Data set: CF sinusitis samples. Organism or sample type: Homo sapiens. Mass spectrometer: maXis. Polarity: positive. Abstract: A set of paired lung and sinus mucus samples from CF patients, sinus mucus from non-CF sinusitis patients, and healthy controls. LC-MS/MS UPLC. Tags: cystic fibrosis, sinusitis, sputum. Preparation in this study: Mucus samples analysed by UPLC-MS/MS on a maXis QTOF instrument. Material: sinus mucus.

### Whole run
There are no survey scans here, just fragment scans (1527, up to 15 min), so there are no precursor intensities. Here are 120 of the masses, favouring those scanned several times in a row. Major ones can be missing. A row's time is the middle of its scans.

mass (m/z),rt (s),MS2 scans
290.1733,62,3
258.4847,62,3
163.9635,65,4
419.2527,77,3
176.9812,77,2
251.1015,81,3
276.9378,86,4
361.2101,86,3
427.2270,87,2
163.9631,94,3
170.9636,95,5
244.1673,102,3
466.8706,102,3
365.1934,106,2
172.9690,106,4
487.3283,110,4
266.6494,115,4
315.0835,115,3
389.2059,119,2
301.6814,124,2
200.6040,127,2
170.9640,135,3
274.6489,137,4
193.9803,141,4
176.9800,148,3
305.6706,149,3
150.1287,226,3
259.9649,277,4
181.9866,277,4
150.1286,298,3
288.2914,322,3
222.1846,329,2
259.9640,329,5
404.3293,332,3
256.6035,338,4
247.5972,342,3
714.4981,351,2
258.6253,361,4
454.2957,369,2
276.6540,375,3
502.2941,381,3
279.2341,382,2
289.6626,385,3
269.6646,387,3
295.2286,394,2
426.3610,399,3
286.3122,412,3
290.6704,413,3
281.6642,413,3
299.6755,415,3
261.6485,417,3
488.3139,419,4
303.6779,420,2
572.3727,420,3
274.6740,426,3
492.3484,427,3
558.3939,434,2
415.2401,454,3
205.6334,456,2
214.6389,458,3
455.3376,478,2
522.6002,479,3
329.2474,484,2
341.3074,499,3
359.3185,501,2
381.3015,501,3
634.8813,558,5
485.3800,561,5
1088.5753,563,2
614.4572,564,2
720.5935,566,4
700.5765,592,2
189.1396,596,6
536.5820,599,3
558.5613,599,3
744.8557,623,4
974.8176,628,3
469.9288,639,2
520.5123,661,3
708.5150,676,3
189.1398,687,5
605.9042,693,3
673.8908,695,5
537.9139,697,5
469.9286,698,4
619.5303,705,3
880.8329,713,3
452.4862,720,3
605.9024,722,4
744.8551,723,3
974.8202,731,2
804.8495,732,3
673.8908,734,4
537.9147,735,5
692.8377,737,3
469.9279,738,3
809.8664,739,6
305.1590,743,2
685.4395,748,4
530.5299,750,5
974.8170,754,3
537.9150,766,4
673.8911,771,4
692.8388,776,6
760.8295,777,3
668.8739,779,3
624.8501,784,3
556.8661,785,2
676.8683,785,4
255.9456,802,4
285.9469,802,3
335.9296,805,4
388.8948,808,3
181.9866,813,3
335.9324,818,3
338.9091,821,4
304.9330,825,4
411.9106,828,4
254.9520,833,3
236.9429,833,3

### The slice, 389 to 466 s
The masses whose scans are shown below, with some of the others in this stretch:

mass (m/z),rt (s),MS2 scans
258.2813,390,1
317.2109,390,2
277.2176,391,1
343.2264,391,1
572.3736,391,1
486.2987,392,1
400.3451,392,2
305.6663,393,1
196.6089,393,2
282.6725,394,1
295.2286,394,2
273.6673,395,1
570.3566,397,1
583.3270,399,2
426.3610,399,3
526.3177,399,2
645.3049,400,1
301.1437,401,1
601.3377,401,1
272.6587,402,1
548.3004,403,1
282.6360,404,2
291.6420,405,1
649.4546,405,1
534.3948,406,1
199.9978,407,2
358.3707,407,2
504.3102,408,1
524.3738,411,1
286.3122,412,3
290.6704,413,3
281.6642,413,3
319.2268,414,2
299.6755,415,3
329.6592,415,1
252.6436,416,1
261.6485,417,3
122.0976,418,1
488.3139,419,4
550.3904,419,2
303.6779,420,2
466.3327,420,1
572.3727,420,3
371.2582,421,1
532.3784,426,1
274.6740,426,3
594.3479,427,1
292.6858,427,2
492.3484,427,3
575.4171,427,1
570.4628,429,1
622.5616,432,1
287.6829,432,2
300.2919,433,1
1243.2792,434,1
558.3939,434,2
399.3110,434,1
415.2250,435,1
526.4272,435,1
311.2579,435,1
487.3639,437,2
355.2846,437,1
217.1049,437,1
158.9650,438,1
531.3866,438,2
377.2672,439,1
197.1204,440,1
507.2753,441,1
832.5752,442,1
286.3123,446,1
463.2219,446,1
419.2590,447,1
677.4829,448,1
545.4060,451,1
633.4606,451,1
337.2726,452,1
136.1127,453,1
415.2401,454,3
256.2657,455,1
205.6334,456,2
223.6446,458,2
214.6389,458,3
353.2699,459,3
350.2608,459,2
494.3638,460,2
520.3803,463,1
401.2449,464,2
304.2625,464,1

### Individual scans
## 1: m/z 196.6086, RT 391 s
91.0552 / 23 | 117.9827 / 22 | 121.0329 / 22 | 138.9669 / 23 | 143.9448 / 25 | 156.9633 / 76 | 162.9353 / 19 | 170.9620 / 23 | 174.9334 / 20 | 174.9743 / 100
Reads as inorganic or metal-containing ion. Estimated probability 0.65.

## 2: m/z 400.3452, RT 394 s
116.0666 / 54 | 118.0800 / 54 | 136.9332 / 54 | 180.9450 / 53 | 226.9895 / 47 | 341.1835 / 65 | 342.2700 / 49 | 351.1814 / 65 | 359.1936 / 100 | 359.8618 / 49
Tentative composition C23H46NO4+. Much of the strong signal is not assigned to this ion.

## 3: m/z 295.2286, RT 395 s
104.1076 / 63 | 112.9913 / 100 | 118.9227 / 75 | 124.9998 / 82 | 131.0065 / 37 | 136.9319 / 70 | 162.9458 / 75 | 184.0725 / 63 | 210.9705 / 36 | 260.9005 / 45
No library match. No confident formula.

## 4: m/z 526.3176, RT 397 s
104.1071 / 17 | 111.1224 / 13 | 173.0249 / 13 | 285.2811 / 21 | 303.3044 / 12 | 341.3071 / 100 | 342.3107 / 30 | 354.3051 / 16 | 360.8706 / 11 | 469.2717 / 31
Likely the lipid LPS 18:0 (C24H48NO9P, [M+H]+). Estimated probability 0.75.
Peaks: 104.1071 C5H14NO+ | 285.2811 C18H37O2+ | 341.3071 C21H41O3+

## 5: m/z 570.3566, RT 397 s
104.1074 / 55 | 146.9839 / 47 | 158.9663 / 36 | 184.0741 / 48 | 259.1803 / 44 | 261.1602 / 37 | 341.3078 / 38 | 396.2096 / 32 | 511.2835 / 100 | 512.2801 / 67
Tentative composition C28H54NNaO7P+. Estimated probability 0.60. Likely class: Glycerophospholipids.
Peaks: 104.1074 C5H14NO+ | 261.1602 C11H27NaO3P+ | 341.3078 C21H41O3+ | 511.2835 C25H45NaO7P+ (C3H9N lost) | 512.2801 C24H44NNaO7P+ (C4H10 lost)

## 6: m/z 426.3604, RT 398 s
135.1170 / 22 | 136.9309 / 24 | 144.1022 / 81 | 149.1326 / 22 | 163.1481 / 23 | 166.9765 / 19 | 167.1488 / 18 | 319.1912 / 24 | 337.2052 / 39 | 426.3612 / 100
Tentative composition C25H48NO4+. Much of the strong signal is not assigned to this ion.

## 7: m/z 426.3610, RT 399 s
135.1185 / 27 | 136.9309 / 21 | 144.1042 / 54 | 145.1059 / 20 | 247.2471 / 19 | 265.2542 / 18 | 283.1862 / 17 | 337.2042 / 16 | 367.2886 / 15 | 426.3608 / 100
Tentative composition C25H48NO4+. Much of the strong signal is not assigned to this ion.

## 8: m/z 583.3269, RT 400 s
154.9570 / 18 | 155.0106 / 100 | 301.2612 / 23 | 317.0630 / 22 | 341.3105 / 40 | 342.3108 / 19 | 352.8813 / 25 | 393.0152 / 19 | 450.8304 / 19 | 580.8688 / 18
Tentative composition C27H52O11P+. Another ion of the same compound would help confirm this. Much of the strong signal is not assigned to this ion.

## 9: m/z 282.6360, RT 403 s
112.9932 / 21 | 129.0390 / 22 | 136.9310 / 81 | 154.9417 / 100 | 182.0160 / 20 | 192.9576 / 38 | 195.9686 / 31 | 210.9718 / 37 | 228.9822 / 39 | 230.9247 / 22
Reads as inorganic or metal-containing ion. Estimated probability 0.65.

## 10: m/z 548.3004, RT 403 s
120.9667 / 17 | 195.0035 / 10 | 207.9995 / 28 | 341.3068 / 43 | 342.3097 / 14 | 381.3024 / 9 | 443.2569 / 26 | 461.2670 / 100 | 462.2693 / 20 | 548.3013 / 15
Appears at about the same time as scan 4, and together they fit one molecule, C24H48NO9P, as [M+H]+ there and [M+Na]+ here. Tentatively the lipid LPS 18:0 (C24H48NO9P, [M+Na]+). Estimated probability 0.57.
Peaks: 195.0035 C3H9NaO6P+ | 207.9995 C3H8NNaO6P+ | 341.3068 C21H41O3+ | 381.3024 C23H41O4+ | 548.3013 C24H48NNaO9P+ (precursor)

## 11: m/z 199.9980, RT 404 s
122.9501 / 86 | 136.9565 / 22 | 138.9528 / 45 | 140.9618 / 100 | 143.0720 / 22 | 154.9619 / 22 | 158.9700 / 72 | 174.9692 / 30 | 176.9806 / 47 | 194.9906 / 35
Tentative composition C4H11NO2PS2+. A better scan would help confirm this. Much of the strong signal is not assigned to this ion.

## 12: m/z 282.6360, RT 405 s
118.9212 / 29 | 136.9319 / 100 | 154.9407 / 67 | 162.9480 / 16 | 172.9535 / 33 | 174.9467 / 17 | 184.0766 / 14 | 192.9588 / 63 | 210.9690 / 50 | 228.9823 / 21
Reads as inorganic or metal-containing ion. Estimated probability 0.80.

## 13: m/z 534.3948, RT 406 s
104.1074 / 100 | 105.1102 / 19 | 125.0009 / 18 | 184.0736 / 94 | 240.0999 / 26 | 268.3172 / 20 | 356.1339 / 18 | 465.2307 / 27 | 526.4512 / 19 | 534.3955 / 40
Tentative composition C28H57NO6P+.

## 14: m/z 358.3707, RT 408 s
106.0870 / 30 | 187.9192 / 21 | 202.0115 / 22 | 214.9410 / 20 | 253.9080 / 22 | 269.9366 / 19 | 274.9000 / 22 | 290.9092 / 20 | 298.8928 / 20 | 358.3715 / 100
Tentative composition C22H48NO2+. Much of the strong signal is not assigned to this ion.

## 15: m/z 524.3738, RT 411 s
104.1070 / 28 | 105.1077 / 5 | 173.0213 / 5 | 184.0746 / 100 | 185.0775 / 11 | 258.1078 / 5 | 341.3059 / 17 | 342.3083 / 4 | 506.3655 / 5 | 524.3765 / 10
Level 3: LPC 18:0 | C26H54NO7P | [M+H]+.
Peaks: 104.1070 C5H14NO+ | 173.0213 C3H10O6P+ | 184.0746 C5H15NO4P+ | 341.3059 C21H41O3+ | 506.3655 C26H53NO6P+ (H2O lost) | 524.3765 C26H55NO7P+ (precursor)

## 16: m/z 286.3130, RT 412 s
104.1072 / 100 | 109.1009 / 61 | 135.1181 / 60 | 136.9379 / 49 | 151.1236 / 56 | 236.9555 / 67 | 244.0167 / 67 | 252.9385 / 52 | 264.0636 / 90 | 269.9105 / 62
Tentative composition C18H40NO+. Much of the strong signal is not assigned to this ion.

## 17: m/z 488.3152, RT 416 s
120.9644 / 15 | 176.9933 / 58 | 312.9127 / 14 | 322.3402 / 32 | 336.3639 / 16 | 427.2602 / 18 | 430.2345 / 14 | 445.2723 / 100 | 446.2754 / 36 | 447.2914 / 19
Likely the lipid LPE O-18:1 (C23H48NO6P, [M+Na]+). Estimated probability 0.75.
Peaks: 176.9933 C3H7NaO5P+ | 427.2602 C21H41NaO5P+ (C2H7NO lost) | 430.2345 C19H38NNaO6P+ (C4H10 lost) | 445.2723 C21H43NaO6P+ (C2H5N lost) | 447.2914 C23H44O6P+

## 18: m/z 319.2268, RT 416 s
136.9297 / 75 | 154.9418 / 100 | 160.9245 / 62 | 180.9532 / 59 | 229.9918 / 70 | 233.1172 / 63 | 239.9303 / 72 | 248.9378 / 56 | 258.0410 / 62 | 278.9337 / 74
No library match. No confident formula.

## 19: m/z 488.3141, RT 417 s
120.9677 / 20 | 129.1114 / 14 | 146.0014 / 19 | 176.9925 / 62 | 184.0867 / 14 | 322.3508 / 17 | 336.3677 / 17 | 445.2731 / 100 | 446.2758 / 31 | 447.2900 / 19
Likely the lipid LPE O-18:1 (C23H48NO6P, [M+Na]+). Estimated probability 0.74.
Peaks: 146.0014 C4H5NO3P+ | 176.9925 C3H7NaO5P+ | 445.2731 C21H43NaO6P+ (C2H5N lost) | 447.2900 C23H44O6P+

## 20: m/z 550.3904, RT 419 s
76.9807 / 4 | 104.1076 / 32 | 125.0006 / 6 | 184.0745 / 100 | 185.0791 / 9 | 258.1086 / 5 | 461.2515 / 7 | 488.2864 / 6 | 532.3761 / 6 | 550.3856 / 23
Fragments are those of a lysophosphatidylcholine. Mass fits LPC 20:1, C28H56NO7P, as [M+H]+. The chain is known only by its carbons and double bonds.
Peaks: 104.1076 C5H14NO+ | 125.0006 C2H6O4P+ | 184.0745 C5H15NO4P+ | 532.3761 C28H55NO6P+ (H2O lost) | 550.3856 C28H57NO7P+ (precursor)

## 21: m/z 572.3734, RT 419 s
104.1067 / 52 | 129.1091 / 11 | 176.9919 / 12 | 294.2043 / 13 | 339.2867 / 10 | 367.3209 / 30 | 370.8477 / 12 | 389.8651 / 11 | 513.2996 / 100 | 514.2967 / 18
Elutes with scan 20, and the two masses fit one molecule, C28H56NO7P, as [M+H]+ there and [M+Na]+ here. That would make the ion C28H56NNaO7P+.
Peaks: 104.1067 C5H14NO+ | 294.2043 C15H29NNaO3+ | 513.2996 C25H47NaO7P+ (C3H9N lost)

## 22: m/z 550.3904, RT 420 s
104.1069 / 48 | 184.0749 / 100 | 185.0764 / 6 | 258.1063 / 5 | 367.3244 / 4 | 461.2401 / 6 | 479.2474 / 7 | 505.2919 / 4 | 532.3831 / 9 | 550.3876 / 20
Fragments are those of a lysophosphatidylcholine. Mass fits LPC 20:1, C28H56NO7P, as [M+H]+.
Peaks: 104.1069 C5H14NO+ | 184.0749 C5H15NO4P+ | 550.3876 C28H57NO7P+ (precursor)

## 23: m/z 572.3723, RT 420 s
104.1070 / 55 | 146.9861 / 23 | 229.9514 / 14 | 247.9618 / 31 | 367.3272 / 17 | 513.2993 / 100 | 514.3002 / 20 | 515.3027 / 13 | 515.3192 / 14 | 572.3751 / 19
Appears at about the same time as scan 20, and together they fit one molecule, C28H56NO7P, as [M+H]+ there and [M+Na]+ here. That would make the ion C28H56NNaO7P+.
Peaks: 104.1070 C5H14NO+ | 367.3272 C26H41N+• | 513.2993 C25H47NaO7P+ (C3H9N lost) | 572.3751 C28H56NNaO7P+ (precursor)

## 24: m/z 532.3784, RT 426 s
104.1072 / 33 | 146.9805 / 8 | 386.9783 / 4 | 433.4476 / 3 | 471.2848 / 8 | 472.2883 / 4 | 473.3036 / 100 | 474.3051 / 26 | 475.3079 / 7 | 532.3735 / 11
Tentative: LPC O-18:0 (C26H56NO6P, [M+Na]+). Branching and the place of the chain on the backbone are not determined.
Peaks: 104.1072 C5H14NO+ | 473.3036 C23H47NaO6P+ (C3H9N lost) | 532.3735 C26H56NNaO6P+ (precursor)

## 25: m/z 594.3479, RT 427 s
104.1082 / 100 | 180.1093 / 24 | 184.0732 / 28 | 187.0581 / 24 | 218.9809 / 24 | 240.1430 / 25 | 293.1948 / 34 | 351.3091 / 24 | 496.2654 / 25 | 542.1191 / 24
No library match. No confident formula.

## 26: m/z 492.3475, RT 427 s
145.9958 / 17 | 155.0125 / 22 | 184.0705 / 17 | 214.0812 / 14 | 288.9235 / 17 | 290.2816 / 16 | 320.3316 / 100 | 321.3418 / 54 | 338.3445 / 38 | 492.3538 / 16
Tentatively the lipid LPE O-20:2 (C25H50NO6P, [M+H]+).

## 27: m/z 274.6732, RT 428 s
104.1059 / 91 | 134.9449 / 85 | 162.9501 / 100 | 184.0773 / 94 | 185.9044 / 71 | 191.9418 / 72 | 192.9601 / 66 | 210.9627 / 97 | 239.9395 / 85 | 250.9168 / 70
Reads as inorganic or metal-containing ion. Estimated probability 0.65.

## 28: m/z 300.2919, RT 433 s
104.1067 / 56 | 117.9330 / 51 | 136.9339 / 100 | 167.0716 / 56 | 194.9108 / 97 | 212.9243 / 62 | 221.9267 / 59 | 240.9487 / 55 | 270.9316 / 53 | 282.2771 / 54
The ion is C18H38NO2+. Much of the strong signal is not assigned to this ion.

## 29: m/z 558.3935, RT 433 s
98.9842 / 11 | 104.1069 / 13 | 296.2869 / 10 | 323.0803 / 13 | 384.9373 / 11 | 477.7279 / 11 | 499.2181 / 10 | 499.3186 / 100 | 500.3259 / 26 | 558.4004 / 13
Tentative composition C28H58NNaO6P+. Estimated probability 0.84.
Ranked candidates for C28H58NO6P [M+Na]+: CCCCCCCCCCCCCCCCCCOCC(CP(=O)([O-])OCC[N+](C)(C)C)OC(C)=O, p=37% | CCCCCCCCCCCCCCCCCCOCC(COP(=O)([O-])CC[N+](C)(C)C)OC(C)=O, p=8% | 1-octadecyl-2-(1E-ethenyl)-glycero-3-phosphocholine, C=COC(COCCCCCCCCCCCCCCCCCC)COP(=O)([O-])OCC[N+](C)(C)C, p=4% | none of these, p=51%
Peaks: 104.1069 C5H14NO+ | 499.3186 C25H49NaO6P+ (C3H9N lost)

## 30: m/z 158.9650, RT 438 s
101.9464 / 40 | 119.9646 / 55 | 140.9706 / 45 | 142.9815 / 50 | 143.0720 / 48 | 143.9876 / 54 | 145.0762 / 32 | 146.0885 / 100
Reads as salt cluster ion. Estimated probability 0.65.

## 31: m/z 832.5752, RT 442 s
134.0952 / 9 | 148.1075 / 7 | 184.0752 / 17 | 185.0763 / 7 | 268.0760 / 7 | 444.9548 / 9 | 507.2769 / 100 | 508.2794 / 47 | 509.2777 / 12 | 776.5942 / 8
Tentative composition C44H83NO11P+. Estimated probability 0.58.
Peaks: 184.0752 C5H15NO4P+ | 507.2769 C24H44O9P+

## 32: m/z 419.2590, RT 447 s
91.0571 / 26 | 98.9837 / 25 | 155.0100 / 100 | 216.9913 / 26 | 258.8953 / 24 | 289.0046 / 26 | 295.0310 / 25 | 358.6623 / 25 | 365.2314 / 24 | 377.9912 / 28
Tentative composition C21H40O6P+. Much of the strong signal is not assigned to this ion.

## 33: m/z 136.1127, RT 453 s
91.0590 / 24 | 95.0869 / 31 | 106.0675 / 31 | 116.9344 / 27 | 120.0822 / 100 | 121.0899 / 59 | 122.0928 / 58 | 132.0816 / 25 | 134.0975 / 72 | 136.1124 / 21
The ion is C9H14N+. A better scan would help confirm this.

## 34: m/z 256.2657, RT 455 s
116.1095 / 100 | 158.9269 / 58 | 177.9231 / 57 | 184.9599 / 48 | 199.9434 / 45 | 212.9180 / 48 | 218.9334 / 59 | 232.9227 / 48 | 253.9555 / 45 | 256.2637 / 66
Tentative composition C16H34NO+. Much of the strong signal is not assigned to this ion.

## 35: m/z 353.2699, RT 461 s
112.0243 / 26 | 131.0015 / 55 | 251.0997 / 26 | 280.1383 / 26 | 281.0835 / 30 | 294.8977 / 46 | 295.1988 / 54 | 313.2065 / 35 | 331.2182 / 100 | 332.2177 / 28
Tentative composition C19H38NaO4+. Another ion of the same compound would help confirm this. Much of the strong signal is not assigned to this ion.

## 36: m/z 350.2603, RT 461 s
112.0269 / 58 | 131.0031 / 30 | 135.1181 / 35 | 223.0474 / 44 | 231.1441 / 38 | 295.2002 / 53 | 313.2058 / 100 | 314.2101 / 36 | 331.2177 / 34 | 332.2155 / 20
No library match. No confident formula.

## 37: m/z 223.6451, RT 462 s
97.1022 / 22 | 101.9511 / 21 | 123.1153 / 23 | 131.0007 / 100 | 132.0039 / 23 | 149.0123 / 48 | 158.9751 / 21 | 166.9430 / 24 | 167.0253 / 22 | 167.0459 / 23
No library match. No confident formula.

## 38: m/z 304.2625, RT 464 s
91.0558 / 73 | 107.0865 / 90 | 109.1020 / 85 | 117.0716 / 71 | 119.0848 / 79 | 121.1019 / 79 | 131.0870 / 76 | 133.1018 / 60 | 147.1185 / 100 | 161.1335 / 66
Tentative composition C18H35NNaO+. Another ion of the same compound would help confirm this. Much of the strong signal is not assigned to this ion.

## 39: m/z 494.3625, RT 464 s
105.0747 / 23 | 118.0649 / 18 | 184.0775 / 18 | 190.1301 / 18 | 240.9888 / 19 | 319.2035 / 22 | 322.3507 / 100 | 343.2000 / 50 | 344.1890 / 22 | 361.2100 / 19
Tentative composition C25H53NO6P+. A better scan would help confirm this.

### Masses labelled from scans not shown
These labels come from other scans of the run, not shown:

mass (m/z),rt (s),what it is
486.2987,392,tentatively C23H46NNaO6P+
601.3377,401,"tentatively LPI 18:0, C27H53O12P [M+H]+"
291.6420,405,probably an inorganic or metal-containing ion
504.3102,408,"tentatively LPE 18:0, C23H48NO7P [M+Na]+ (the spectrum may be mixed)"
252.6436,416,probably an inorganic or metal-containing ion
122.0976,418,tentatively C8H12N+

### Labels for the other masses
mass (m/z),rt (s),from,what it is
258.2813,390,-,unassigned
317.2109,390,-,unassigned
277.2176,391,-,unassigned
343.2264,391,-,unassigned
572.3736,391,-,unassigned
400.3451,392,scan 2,tentatively C23H46NO4+ (the spectrum may be mixed)
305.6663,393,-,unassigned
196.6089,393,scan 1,probably an inorganic or metal-containing ion
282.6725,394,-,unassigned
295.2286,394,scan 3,unassigned
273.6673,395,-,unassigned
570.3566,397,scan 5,tentatively C28H54NNaO7P+
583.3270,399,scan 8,tentatively C27H52O11P+ (the spectrum may be mixed)
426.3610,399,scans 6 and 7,tentatively C25H48NO4+ (the spectrum may be mixed)
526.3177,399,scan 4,"likely LPS 18:0, C24H48NO9P [M+H]+"
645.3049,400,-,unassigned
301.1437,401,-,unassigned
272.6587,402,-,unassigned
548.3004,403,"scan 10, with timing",probably [M+Na]+ of the molecule that gives 526.3177 (likely LPS 18:0)
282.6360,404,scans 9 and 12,probably an inorganic or metal-containing ion
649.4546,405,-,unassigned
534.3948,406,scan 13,tentatively C28H57NO6P+
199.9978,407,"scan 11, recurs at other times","tentatively C4H11NO2PS2+ (the spectrum may be mixed) (perhaps background, or a peak's tail)"
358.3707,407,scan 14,tentatively C22H48NO2+ (the spectrum may be mixed)
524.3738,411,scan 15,"LPC 18:0, C26H54NO7P [M+H]+"
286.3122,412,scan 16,tentatively C18H40NO+ (the spectrum may be mixed)
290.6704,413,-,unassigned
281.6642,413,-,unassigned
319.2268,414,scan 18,unassigned
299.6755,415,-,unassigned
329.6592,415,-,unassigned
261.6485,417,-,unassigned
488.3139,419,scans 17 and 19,"likely LPE O-18:1, C23H48NO6P [M+Na]+"
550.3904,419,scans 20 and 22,"LPC 20:1, C28H56NO7P [M+H]+"
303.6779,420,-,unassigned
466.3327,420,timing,probably [M+H]+ of the molecule that gives 488.3139 (likely LPE O-18:1)
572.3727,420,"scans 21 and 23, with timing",probably [M+Na]+ of the molecule that gives 550.3904 (LPC 20:1)
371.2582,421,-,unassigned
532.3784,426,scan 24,"tentatively LPC O-18:0 or an isomer, C26H56NO6P [M+Na]+"
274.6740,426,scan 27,probably an inorganic or metal-containing ion
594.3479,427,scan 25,unassigned
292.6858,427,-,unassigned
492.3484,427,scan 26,"tentatively LPE O-20:2, C25H50NO6P [M+H]+"
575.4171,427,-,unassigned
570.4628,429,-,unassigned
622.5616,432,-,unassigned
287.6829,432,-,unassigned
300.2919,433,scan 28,probably C18H38NO2+ (the spectrum may be mixed)
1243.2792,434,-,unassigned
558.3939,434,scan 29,tentatively C28H58NNaO6P+
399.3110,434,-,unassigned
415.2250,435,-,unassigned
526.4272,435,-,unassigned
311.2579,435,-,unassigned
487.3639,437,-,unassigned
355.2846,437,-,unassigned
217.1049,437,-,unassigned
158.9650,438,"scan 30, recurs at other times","probably a salt cluster ion (perhaps background, or a peak's tail)"
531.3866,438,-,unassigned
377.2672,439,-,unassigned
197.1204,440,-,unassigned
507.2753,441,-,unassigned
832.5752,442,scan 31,tentatively C44H83NO11P+
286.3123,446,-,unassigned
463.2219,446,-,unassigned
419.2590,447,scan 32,tentatively C21H40O6P+ (the spectrum may be mixed)
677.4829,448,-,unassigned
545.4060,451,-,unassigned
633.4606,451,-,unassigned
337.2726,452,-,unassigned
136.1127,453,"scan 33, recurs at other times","probably C9H14N+ (perhaps background, or a peak's tail)"
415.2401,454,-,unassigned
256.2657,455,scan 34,tentatively C16H34NO+ (the spectrum may be mixed)
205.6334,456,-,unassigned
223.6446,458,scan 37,unassigned
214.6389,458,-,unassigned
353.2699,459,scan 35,tentatively C19H38NaO4+ (the spectrum may be mixed)
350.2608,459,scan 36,unassigned
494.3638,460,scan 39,tentatively C25H53NO6P+
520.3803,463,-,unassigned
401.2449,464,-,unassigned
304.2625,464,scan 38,tentatively C18H35NNaO+ (the spectrum may be mixed)

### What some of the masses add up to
- At 399 s, 2 masses probably come from one molecule, likely LPS 18:0 (C24H48NO9P): 526.3177 [M+H]+ and 548.3004 [M+Na]+.
- At 419 s, 2 masses probably come from one molecule, likely LPE O-18:1 (C23H48NO6P): 488.3139 [M+Na]+ and 466.3327 [M+H]+.
- At 419 s, 2 masses probably come from one molecule, LPC 20:1 (C28H56NO7P): 550.3904 [M+H]+ and 572.3727 [M+Na]+.